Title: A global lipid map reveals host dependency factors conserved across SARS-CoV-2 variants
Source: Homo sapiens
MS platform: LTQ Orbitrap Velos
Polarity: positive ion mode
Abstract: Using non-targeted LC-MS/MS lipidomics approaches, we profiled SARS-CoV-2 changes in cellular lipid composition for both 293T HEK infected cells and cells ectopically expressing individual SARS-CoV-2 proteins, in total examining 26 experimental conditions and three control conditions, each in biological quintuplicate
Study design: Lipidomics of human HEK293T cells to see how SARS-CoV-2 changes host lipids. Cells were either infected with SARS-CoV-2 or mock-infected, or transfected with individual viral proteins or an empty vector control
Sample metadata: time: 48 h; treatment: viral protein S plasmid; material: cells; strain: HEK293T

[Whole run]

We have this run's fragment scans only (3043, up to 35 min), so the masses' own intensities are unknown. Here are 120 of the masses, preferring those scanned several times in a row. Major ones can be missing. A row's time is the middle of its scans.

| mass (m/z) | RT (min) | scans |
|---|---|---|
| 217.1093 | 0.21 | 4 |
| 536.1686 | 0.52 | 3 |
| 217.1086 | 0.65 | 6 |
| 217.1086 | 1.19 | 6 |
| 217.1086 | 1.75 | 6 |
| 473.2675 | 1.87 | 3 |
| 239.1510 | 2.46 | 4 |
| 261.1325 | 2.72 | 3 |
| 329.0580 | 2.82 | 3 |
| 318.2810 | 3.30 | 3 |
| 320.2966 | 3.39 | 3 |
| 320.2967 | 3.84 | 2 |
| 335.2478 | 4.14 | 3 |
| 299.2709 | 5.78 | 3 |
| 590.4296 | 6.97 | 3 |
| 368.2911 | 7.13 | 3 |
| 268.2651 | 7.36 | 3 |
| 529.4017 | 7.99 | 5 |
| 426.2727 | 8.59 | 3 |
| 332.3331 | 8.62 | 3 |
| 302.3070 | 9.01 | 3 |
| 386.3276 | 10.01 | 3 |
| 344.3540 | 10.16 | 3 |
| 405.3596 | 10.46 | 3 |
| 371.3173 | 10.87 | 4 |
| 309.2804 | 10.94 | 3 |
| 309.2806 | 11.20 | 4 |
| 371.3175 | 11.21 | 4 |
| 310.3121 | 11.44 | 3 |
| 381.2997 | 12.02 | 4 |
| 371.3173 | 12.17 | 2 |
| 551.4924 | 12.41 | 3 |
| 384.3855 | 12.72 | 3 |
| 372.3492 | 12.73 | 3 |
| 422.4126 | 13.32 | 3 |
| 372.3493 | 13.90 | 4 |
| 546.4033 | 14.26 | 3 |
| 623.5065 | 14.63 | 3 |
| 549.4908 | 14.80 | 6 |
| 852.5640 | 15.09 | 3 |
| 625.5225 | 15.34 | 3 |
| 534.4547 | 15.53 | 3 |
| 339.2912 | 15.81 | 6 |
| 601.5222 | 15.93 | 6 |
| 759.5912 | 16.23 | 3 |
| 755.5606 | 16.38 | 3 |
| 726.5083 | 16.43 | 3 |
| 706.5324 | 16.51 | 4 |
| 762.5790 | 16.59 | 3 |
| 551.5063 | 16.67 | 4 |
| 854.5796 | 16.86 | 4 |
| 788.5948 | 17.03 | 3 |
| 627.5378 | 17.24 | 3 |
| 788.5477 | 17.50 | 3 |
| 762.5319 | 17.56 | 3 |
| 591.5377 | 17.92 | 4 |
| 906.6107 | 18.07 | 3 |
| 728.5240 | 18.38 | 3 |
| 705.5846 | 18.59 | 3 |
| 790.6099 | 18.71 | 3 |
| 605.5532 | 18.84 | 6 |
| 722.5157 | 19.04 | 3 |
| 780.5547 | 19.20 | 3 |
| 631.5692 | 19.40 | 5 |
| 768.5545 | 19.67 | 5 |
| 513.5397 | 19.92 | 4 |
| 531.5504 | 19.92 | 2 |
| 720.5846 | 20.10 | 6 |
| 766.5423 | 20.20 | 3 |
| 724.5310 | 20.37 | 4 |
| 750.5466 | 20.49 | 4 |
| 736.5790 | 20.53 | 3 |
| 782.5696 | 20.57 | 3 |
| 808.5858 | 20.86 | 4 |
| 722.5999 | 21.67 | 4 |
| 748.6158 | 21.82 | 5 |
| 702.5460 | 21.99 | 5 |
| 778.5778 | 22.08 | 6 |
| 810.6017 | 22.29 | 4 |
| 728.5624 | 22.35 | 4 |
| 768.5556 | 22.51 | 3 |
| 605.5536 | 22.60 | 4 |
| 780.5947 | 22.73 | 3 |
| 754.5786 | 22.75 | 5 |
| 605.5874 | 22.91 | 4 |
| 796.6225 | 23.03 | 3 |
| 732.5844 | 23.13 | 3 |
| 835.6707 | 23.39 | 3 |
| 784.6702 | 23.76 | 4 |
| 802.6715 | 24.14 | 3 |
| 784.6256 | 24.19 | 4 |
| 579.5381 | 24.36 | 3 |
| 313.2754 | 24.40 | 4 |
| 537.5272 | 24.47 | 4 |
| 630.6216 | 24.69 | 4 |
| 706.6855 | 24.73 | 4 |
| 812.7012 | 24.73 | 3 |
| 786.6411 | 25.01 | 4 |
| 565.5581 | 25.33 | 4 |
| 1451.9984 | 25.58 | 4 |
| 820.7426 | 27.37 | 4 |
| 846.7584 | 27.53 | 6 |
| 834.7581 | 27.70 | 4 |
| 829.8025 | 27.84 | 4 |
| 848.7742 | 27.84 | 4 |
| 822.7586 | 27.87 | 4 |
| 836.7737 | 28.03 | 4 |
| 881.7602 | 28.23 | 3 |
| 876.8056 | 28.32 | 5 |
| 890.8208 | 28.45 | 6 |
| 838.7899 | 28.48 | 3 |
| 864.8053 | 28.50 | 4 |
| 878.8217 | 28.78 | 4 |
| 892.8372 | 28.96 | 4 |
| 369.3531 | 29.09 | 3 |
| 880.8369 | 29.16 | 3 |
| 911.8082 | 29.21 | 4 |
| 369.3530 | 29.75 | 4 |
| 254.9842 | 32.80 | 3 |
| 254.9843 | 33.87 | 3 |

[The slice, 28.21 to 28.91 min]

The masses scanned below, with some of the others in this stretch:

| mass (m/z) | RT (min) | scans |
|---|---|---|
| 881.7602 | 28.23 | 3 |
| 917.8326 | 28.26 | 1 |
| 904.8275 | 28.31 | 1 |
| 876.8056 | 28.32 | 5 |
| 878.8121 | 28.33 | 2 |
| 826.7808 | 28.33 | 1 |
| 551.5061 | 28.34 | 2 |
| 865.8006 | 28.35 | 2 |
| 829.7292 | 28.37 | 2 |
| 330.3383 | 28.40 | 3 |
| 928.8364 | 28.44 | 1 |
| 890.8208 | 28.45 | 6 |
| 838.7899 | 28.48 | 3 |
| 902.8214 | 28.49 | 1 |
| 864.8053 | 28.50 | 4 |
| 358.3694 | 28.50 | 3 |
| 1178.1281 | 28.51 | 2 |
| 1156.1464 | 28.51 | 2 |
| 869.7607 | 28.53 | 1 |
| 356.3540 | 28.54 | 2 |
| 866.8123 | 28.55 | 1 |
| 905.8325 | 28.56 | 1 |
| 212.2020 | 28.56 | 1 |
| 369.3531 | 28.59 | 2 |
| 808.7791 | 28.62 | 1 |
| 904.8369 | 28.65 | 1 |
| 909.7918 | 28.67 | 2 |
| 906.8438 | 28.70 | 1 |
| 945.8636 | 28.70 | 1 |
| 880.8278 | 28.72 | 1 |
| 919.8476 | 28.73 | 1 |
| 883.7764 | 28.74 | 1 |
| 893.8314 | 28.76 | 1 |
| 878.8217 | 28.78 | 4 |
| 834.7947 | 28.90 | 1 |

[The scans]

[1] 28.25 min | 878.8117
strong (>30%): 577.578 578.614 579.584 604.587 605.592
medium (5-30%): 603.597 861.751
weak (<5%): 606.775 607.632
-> Tentative composition C55H106NO6+. What was isolated is the M+2 isotope of that ion.

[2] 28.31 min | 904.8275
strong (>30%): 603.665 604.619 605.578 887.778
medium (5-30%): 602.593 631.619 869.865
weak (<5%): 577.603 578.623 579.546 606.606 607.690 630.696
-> Tentative composition C57H108NO6+. What was isolated is the M+2 isotope of that ion. Confidence 0.84.

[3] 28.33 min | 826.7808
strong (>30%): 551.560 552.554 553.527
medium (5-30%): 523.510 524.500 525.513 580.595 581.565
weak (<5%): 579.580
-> Tentative composition C51H102NO6+. What was isolated is the M+2 isotope of that ion.

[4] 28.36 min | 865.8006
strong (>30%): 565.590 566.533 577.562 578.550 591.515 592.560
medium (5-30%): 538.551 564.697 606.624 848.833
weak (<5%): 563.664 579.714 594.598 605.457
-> Tentative composition C53H105N2O6+. This scan alone may not settle the call.

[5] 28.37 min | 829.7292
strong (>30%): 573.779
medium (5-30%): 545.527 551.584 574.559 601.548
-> Composition C51H98NaO6+; not identified further. This scan alone may not settle the call. Some main peaks are unassigned, so the spectrum may be mixed.

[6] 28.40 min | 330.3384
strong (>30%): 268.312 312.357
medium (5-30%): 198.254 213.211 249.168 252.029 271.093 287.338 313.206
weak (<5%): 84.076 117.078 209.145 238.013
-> Tentative composition C20H44NO2+. Some main peaks are unassigned, so the spectrum may be mixed.

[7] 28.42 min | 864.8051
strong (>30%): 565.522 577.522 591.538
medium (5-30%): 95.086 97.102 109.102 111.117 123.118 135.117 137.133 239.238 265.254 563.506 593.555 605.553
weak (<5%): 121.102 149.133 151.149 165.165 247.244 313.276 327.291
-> Lipid: TG 51:1 (C54H102O6, [M+NH4]+).
Peak assignments:
  m/z 605.553 C39H73O4+
  m/z 593.555 C38H73O4+
  m/z 591.538 C38H71O4+
  m/z 577.522 C37H69O4+
  m/z 565.522 C36H69O4+
  m/z 563.506 C36H67O4+
  m/z 265.254 C18H33O+
  m/z 247.244 C18H31+
  m/z 239.238 C16H31O+
  m/z 137.133 C10H17+
  m/z 135.117 C10H15+
  m/z 123.118 C9H15+
  m/z 121.102 C9H13+
  m/z 111.117 C8H15+
  m/z 109.102 C8H13+
  m/z 97.102 C7H13+
  m/z 95.086 C7H11+

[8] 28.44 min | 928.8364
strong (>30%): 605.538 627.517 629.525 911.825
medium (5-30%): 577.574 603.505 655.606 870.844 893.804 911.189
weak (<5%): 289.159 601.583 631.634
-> Tentative composition C59H110NO6+.

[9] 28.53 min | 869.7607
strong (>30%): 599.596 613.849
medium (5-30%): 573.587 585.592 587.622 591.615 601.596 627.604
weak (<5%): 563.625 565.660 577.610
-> Comes out with scan 7, and together they fit one molecule, C54H102O6, as [M+NH4]+ there and [M+Na]+ here. From this scan alone: Tentative composition C56H101O6+. This scan alone may not settle the call.

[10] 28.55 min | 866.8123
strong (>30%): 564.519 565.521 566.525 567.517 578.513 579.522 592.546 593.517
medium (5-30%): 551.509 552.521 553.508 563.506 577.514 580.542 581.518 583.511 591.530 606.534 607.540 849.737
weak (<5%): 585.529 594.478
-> Tentative composition C54H106NO6+. What was isolated is the M+2 isotope of that ion.

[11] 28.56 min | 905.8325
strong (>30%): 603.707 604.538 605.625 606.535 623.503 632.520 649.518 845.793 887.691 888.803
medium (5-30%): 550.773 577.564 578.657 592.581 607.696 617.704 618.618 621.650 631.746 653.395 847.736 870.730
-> Tentative composition C56H109N2O6+. Another ion of the same compound would help confirm this.

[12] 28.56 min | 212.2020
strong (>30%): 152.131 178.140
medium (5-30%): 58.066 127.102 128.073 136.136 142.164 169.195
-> Tentative composition C13H26NO+. Some main peaks are unassigned, so the spectrum may be mixed.

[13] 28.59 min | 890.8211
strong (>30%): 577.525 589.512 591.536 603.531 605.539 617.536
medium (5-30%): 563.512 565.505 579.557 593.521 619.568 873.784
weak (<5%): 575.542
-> Ion C56H108NO6+, likely [M+NH4]+ of C56H104O6; structure open.

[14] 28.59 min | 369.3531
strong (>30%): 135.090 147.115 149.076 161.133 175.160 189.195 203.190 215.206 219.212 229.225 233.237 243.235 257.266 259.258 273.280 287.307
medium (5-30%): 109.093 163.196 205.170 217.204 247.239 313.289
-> Composition C27H45+; not identified further. This scan alone may not settle the call. Some main peaks are unassigned, so the spectrum may be mixed.

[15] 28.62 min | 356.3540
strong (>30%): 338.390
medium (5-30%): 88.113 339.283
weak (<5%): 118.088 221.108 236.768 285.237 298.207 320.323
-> Composition C22H46NO2+; not identified further. Some main peaks are unassigned, so the spectrum may be mixed.

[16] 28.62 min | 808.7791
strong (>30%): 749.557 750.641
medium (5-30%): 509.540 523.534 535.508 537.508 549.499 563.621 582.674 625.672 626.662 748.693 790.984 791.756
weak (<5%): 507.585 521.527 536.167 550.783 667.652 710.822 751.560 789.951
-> Ion C51H102NO5+, likely [M+NH4]+ of C51H98O5; structure open.

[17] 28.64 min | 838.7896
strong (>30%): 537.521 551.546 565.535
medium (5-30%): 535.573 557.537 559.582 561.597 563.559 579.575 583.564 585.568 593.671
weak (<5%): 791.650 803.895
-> Composition C52H104NO6+; not identified further. This scan alone may not settle the call.

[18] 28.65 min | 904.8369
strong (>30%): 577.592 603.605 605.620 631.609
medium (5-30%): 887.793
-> Tentative composition C57H110NO6+. This scan alone may not settle the call.

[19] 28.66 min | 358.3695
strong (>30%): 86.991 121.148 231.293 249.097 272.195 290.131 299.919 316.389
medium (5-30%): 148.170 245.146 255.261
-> Tentative composition C22H48NO2+.

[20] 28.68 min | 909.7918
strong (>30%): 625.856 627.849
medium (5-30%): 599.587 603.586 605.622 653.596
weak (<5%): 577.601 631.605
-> Composition C57H106NaO6+; not identified further. This scan alone may not settle the call. Some main peaks are unassigned, so the spectrum may be mixed.

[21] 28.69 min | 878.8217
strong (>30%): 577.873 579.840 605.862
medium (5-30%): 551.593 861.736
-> Tentative composition C55H108NO6+. Some main peaks are unassigned, so the spectrum may be mixed.

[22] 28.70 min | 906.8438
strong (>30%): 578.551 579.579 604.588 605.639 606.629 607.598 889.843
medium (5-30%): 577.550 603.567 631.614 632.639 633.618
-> Composition C57H110NO6+; not identified further. What was isolated is the M+2 isotope of that ion.

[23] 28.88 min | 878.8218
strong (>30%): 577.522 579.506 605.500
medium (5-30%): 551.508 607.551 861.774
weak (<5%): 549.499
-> Composition C55H108NO6+; not identified further. This scan alone may not settle the call. Some main peaks are unassigned, so the spectrum may be mixed.

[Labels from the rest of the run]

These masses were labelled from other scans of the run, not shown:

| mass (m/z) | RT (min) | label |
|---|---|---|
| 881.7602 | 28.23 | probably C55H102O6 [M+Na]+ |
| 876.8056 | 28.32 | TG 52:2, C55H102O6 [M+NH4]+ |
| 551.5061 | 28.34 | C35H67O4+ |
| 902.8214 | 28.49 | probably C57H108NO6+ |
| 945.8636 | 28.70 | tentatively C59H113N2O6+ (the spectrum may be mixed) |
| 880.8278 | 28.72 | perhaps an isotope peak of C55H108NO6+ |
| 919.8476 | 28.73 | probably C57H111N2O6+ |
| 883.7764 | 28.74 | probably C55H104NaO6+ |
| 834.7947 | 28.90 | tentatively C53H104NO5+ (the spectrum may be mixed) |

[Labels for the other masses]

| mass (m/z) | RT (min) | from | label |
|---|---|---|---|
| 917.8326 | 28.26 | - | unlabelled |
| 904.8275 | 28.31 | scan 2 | perhaps an isotope peak of C57H108NO6+ |
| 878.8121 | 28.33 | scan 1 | perhaps an isotope peak of C55H106NO6+ |
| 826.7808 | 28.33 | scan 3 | perhaps an isotope peak of C51H102NO6+ |
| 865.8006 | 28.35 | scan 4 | tentatively C53H105N2O6+ |
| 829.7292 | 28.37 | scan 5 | probably C51H98NaO6+ (the spectrum may be mixed) |
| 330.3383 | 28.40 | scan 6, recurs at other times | tentatively C20H44NO2+ (the spectrum may be mixed) (perhaps background, or a peak's tail) |
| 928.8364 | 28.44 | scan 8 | tentatively C59H110NO6+ |
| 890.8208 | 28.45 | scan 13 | probably C56H104O6 [M+NH4]+ |
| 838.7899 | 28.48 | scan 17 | probably C52H104NO6+ |
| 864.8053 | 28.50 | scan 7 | TG 51:1, C54H102O6 [M+NH4]+ |
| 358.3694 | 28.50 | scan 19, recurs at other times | tentatively C22H48NO2+ (perhaps background, or a peak's tail) |
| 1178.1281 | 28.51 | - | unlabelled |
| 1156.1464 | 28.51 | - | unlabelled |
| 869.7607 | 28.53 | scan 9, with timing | tentatively C56H101O6+, though it may just be [M+Na]+ of the molecule that gives 864.8053 (TG 51:1) |
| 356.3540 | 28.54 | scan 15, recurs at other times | probably C22H46NO2+ (the spectrum may be mixed) (perhaps background, or a peak's tail) |
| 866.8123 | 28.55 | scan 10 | perhaps an isotope peak of C54H106NO6+ |
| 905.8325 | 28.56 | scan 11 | tentatively C56H109N2O6+ |
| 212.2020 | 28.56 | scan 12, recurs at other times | tentatively C13H26NO+ (the spectrum may be mixed) (perhaps background, or a peak's tail) |
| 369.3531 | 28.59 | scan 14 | probably C27H45+ (the spectrum may be mixed) |
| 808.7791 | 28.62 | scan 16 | probably C51H98O5 [M+NH4]+ |
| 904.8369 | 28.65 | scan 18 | tentatively C57H110NO6+ |
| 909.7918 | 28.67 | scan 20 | probably C57H106NaO6+ (the spectrum may be mixed) |
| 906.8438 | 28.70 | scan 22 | perhaps an isotope peak of C57H110NO6+ |
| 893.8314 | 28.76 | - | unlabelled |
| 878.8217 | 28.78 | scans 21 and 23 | tentatively C55H108NO6+ (the spectrum may be mixed) |